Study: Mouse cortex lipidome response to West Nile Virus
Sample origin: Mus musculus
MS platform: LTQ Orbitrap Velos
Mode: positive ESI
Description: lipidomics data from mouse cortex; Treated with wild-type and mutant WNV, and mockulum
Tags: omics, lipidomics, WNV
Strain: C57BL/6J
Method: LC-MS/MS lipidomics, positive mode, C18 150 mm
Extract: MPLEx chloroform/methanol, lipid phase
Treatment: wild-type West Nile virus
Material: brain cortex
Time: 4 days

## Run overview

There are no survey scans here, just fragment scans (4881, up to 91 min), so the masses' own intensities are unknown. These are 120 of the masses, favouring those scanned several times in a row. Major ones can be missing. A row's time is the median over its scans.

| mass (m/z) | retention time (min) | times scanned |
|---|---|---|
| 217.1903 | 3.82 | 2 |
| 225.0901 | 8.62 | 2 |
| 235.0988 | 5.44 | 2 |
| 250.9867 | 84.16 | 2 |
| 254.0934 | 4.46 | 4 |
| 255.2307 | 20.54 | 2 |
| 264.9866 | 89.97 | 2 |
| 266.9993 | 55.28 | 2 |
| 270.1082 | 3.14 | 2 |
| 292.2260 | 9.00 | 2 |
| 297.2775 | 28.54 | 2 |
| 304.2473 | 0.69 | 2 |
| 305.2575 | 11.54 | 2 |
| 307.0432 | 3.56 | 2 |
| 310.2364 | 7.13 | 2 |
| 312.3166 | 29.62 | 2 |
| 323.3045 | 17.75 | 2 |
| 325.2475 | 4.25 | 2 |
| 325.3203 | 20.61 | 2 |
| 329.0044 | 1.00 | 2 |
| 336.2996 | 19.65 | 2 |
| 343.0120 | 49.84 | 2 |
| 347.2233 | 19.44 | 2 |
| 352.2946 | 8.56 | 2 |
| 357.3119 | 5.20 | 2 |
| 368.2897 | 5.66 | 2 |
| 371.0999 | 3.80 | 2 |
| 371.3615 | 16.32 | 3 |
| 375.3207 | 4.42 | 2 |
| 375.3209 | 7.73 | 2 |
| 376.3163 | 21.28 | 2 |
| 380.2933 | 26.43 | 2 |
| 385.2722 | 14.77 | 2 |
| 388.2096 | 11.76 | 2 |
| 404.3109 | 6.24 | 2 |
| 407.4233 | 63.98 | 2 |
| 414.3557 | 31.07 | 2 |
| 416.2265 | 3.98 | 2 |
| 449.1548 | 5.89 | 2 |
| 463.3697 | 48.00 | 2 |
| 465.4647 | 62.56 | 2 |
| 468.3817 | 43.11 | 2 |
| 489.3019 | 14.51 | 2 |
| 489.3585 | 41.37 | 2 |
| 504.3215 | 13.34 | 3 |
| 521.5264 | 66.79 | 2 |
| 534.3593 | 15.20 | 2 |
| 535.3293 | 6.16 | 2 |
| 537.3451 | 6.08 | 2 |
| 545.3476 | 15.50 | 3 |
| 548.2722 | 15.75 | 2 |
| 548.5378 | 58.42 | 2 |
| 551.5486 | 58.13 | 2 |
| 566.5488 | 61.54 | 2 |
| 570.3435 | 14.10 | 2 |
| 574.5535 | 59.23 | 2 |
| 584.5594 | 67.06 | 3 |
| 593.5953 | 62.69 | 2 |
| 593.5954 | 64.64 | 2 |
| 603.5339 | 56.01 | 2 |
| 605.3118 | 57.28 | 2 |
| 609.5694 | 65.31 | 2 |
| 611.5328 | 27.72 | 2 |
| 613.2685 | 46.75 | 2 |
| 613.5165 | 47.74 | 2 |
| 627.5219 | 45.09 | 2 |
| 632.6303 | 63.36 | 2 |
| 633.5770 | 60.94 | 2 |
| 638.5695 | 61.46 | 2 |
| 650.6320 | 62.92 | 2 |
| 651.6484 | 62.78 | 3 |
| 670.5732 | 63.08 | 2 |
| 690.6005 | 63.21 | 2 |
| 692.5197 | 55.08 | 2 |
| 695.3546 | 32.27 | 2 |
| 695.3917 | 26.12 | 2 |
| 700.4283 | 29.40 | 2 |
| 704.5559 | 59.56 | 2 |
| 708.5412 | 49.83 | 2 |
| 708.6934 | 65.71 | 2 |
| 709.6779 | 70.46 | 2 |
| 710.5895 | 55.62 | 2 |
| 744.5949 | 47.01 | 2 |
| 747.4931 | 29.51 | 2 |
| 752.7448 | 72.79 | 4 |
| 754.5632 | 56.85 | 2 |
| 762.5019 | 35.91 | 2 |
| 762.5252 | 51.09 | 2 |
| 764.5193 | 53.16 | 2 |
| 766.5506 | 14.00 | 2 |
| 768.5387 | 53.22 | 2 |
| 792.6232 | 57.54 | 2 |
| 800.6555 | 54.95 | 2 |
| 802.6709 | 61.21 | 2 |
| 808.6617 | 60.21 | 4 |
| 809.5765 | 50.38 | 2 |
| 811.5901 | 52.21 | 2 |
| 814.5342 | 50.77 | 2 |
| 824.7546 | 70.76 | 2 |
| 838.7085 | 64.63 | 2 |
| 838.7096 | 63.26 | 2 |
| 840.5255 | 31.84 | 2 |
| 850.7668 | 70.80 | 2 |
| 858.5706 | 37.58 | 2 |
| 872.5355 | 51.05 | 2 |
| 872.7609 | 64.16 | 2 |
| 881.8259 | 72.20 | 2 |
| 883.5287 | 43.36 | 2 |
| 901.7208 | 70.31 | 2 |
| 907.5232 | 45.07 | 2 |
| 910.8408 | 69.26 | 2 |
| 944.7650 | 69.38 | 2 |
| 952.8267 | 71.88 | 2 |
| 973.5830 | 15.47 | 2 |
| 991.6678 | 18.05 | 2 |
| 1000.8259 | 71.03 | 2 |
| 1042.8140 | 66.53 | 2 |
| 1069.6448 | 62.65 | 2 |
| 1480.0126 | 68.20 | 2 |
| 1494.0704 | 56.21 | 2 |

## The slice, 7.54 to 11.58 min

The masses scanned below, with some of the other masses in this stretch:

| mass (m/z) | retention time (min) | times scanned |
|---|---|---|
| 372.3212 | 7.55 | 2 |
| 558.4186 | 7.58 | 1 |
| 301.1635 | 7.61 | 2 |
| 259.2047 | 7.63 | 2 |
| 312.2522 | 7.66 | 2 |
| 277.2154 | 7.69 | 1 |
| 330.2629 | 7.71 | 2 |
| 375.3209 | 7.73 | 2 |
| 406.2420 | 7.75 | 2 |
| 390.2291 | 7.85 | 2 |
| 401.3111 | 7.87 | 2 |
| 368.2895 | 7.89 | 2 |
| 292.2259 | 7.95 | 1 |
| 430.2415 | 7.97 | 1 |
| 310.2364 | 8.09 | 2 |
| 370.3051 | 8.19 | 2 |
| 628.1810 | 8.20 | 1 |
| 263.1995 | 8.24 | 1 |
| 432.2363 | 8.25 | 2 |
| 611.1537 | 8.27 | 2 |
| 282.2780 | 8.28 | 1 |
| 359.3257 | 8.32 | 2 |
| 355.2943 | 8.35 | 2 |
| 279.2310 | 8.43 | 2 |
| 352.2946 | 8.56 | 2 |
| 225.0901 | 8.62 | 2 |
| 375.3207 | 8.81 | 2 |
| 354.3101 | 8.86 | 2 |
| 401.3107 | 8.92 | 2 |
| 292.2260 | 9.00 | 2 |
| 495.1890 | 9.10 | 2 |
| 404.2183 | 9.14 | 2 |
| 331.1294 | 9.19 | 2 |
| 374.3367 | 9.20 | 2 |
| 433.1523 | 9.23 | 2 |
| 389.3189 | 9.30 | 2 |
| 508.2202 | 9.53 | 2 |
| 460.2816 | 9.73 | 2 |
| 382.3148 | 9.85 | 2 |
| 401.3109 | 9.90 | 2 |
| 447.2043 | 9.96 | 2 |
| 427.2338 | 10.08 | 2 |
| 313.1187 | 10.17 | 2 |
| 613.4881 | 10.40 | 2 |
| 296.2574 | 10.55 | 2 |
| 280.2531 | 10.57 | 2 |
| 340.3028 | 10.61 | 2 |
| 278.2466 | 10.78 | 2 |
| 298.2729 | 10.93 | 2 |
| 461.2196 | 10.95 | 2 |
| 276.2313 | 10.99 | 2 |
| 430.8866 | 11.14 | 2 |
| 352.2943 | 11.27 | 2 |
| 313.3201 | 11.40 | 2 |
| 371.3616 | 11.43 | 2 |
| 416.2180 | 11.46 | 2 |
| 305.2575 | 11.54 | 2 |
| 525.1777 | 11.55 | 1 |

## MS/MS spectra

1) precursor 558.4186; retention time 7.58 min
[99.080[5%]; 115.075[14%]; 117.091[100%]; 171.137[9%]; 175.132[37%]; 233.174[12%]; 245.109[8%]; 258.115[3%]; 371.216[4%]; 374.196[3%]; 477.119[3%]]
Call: Fragment formulas: 233.174 C12H25O4+, 175.132 C9H19O3+, 171.137 C10H19O2+, 117.091 C6H13O2+, 115.075 C6H11O2+, 99.080 C6H11O+. [M+NH4]+ of C27H56O10; best candidate, uncertain: PPG (9), CC(O)COC(C)COC(C)COC(C)COC(C)COC(C)COC(C)COC(C)COC(C)CO. Class: Organooxygen compounds.
Possible structures for C27H56O10 [M+NH4]+ (probability): PPG (9), CC(O)COC(C)COC(C)COC(C)COC(C)COC(C)COC(C)COC(C)COC(C)CO: 65%; other: 35%

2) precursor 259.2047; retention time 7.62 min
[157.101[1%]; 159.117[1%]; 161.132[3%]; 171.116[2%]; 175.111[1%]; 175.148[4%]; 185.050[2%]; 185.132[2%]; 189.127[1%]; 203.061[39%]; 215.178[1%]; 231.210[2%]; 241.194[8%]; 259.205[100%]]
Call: Losses from the precursor: H2O to 241.194. Peaks explained: 241.194 C18H25+, 175.148 C13H19+. Ion formula probably C18H27O+.

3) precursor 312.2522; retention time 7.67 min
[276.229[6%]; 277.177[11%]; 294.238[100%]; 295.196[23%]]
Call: Ion formula probably C18H34NO3+.

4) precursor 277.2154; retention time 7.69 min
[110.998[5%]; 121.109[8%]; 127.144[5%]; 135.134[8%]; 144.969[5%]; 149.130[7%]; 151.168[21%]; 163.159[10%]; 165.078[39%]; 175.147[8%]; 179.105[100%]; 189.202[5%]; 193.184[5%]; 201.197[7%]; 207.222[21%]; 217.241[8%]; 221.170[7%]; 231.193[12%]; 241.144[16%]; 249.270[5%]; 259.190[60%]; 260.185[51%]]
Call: Ion formula probably C18H29O2+. This scan alone may not settle the call. Some main peaks are unassigned, so the spectrum may be mixed.

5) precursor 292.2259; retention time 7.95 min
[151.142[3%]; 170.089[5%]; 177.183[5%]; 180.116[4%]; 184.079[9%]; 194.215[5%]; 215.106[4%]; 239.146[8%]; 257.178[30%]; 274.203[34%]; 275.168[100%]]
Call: Ion formula probably C18H30NO2+. Some main peaks are unassigned, so the spectrum may be mixed.

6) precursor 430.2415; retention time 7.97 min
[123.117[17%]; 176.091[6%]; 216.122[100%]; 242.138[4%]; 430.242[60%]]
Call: Assigned product ions: 216.122 C10H18NO4+, 176.091 C7H14NO4+, 123.117 C9H15+. [M+H]+ of C21H35NO8; best candidate, uncertain: COC(=O)CCC(=O)OCCN1C(C)(C)CC(OC(=O)CCC(=O)OC)CC1(C)C. Class: Carboxylic acids and derivatives.
Possible structures for C21H35NO8 [M+H]+ (probability): COC(=O)CCC(=O)OCCN1C(C)(C)CC(OC(=O)CCC(=O)OC)CC1(C)C: 69%; CC1(C)CC(OC(=O)CCCC(=O)O)CC(C)(C)N1CCOC(=O)CCCC(=O)O (in silico): 3%; other: 28%

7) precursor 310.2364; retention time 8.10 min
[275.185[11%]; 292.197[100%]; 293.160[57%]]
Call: Ion formula C18H32NO3+; adduct and structure open. This scan alone may not settle the call. Some main peaks are unassigned, so the spectrum may be mixed.

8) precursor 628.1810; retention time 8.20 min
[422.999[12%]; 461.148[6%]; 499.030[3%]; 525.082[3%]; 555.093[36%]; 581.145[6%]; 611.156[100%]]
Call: Losses from the precursor: NH3 to 611.156. Candidate ion formulas, none certain: C25H35NNaO16+ 0.39; C34H30NO11+ 0.13. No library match.

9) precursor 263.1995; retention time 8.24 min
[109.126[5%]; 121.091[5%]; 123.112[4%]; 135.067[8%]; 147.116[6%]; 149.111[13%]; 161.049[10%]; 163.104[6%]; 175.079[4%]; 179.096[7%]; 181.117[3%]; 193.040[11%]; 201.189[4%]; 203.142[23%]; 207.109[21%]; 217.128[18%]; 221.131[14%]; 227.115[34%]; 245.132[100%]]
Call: Fragment formulas: 203.142 C14H19O+, 147.116 C11H15+. Ion formula probably C17H27O2+. Some main peaks are unassigned, so the spectrum may be mixed.

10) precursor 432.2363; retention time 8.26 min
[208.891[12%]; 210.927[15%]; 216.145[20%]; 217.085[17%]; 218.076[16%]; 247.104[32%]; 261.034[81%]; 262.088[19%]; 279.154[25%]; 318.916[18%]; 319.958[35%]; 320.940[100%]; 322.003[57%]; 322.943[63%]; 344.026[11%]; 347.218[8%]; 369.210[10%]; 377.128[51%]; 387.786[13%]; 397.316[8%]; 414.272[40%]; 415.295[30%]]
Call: Ion formula probably C24H34NO6+. This scan alone may not settle the call. Some main peaks are unassigned, so the spectrum may be mixed.

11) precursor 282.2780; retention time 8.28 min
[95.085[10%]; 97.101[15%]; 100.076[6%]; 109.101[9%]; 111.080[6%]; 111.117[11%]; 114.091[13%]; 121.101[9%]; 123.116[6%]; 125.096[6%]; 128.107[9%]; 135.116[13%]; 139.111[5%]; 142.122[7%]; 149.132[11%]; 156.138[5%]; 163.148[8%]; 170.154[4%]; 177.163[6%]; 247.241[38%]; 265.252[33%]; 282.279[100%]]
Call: Losses from the precursor: NH3 to 265.252, H2O + NH3 to 247.241. Assigned product ions: 265.252 C18H33O+, 247.241 C18H31+, 135.116 C10H15+, 114.091 C6H12NO+, 111.117 C8H15+, 97.101 C7H13+. A weak lead: FA 18:1 amide, C18H35NO, [M+H]+.

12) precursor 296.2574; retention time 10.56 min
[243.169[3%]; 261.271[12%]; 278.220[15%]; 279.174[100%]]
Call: Ion formula C18H34NO2+; adduct and structure open. This scan alone may not settle the call. Some main peaks are unassigned, so the spectrum may be mixed.

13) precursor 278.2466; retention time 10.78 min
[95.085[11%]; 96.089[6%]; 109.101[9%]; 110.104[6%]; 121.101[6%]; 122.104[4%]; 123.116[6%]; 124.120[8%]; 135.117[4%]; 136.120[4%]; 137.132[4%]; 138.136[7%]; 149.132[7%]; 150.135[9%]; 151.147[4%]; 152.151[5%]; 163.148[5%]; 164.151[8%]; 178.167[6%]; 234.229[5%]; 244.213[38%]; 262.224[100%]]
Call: Ion formula C18H32NO+; adduct and structure open. This scan alone may not settle the call. Some main peaks are unassigned, so the spectrum may be mixed.

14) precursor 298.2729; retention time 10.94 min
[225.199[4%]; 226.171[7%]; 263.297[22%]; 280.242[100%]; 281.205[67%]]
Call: Ion formula C18H36NO2+; adduct and structure open. Some main peaks are unassigned, so the spectrum may be mixed.

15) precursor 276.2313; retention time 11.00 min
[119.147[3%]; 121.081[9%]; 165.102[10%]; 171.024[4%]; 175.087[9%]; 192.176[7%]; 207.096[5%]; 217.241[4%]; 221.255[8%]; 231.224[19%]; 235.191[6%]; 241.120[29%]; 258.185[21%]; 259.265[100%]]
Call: Ion formula C18H30NO+; adduct and structure open. This scan alone may not settle the call. Some main peaks are unassigned, so the spectrum may be mixed.

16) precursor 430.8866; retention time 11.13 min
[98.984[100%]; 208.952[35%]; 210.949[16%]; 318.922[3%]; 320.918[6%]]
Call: Likely inorganic or metal-containing ion.

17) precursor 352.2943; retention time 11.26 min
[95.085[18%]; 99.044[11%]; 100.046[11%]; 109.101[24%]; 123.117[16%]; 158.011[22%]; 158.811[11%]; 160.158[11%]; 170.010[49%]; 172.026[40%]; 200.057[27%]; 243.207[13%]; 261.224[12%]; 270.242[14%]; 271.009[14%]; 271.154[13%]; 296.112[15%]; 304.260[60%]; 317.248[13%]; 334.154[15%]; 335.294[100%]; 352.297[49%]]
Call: Ion formula probably C20H38N3O2+. This scan alone may not settle the call.

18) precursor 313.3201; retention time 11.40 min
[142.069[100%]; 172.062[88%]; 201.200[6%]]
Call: Ion formula C19H41N2O+; adduct and structure open. This scan alone may not settle the call.

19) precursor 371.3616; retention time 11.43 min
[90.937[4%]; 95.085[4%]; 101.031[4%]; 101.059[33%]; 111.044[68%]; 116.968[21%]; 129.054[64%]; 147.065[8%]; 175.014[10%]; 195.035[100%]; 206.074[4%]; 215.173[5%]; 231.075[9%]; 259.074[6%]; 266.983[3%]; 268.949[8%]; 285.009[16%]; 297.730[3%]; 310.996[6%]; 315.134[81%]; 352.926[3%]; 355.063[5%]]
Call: Small ions: 129.054 C6H9O3+, 111.044 C6H7O2+, 101.059 C5H9O2+. Formula: undetermined. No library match.

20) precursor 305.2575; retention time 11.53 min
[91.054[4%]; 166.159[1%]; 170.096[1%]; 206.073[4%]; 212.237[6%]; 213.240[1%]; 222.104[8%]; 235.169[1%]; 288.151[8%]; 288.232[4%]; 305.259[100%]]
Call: Losses from the precursor: NH3 to 288.232. Ion formula C19H33N2O+; adduct and structure open. This scan alone may not settle the call.

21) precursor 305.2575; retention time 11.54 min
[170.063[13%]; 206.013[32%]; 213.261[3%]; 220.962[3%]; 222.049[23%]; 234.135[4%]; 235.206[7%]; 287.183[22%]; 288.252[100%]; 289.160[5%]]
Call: Ion formula C19H33N2O+; adduct and structure open. This scan alone may not settle the call.

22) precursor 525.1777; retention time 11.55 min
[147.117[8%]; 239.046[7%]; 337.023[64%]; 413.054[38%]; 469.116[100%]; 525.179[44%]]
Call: Losses from the precursor: C4H8 to 469.116. Peaks explained: 469.116 C21H27O8P2+, 413.054 C17H19O8P2+, 337.023 C11H15O8P2+. Ion formula probably C25H35O8P2+.
Possible structures for C25H34O8P2 [M+H]+ (probability): CC(C)(C)c1ccc(OP2(=O)OCC3(COP(=O)(Oc4ccccc4)OC3)CO2)c(C(C)(C)C)c1 (in silico): 13%; other: 87%

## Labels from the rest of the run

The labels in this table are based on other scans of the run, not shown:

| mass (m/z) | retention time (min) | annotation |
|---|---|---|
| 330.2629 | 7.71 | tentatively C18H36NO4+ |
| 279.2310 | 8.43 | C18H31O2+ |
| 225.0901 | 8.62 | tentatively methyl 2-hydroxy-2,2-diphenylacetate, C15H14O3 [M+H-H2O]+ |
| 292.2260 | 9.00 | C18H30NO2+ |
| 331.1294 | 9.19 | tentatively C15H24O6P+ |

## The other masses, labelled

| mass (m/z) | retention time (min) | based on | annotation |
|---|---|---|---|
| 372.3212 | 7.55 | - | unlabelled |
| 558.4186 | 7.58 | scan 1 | tentatively PPG (9), C27H56O10 [M+NH4]+, usually a lab contaminant |
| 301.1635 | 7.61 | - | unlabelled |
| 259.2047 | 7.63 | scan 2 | tentatively C18H27O+ |
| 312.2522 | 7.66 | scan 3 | tentatively C18H34NO3+ |
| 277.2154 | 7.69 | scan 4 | tentatively C18H29O2+ (the spectrum may be mixed) |
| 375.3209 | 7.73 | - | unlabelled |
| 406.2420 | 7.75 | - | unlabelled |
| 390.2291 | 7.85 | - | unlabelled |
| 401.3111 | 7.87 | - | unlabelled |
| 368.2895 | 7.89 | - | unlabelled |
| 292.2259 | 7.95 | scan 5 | tentatively C18H30NO2+ (the spectrum may be mixed) |
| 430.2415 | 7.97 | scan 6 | tentatively COC(=O)CCC(=O)OCCN1C(C)(C)CC(OC(=O)CCC(=O)OC)CC1(C)C, C21H35NO8 [M+H]+, usually a lab contaminant |
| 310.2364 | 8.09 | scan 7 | probably C18H32NO3+ (the spectrum may be mixed) |
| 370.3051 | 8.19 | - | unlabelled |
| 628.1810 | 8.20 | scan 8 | unlabelled |
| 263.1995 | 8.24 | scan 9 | tentatively C17H27O2+ (the spectrum may be mixed) |
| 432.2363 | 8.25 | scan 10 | tentatively C24H34NO6+ (the spectrum may be mixed) |
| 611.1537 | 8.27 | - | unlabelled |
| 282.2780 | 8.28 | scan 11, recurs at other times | tentatively FA 18:1 amide, C18H35NO [M+H]+, usually a lab contaminant (perhaps background, or a peak's tail) |
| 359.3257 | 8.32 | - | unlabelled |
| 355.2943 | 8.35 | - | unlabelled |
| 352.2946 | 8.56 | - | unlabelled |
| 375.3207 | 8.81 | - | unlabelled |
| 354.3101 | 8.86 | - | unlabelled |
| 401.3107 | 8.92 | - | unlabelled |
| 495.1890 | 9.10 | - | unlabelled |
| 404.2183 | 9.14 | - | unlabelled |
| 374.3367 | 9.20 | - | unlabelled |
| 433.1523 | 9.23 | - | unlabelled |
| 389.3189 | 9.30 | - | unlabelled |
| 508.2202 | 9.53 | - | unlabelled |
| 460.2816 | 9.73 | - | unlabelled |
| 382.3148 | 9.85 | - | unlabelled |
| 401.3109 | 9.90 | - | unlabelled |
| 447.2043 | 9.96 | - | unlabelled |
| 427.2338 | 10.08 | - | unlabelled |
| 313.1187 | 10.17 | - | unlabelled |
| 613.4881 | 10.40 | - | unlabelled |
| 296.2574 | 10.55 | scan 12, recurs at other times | probably C18H34NO2+ (the spectrum may be mixed) (perhaps background, or a peak's tail) |
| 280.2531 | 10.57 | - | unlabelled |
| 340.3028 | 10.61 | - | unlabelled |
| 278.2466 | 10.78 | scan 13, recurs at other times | probably C18H32NO+ (the spectrum may be mixed) (perhaps background, or a peak's tail) |
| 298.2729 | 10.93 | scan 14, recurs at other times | probably C18H36NO2+ (the spectrum may be mixed) (perhaps background, or a peak's tail) |
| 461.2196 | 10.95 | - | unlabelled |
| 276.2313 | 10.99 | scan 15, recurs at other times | probably C18H30NO+ (the spectrum may be mixed) (perhaps background, or a peak's tail) |
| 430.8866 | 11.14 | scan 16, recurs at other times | probably an inorganic or metal-containing ion (perhaps background, or a peak's tail) |
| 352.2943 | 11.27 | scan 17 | tentatively C20H38N3O2+ |
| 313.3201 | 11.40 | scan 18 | probably C19H41N2O+ |
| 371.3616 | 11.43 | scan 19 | unlabelled |
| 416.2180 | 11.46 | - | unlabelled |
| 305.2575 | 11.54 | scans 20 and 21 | probably C19H33N2O+ |
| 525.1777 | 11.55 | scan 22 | tentatively C25H35O8P2+ |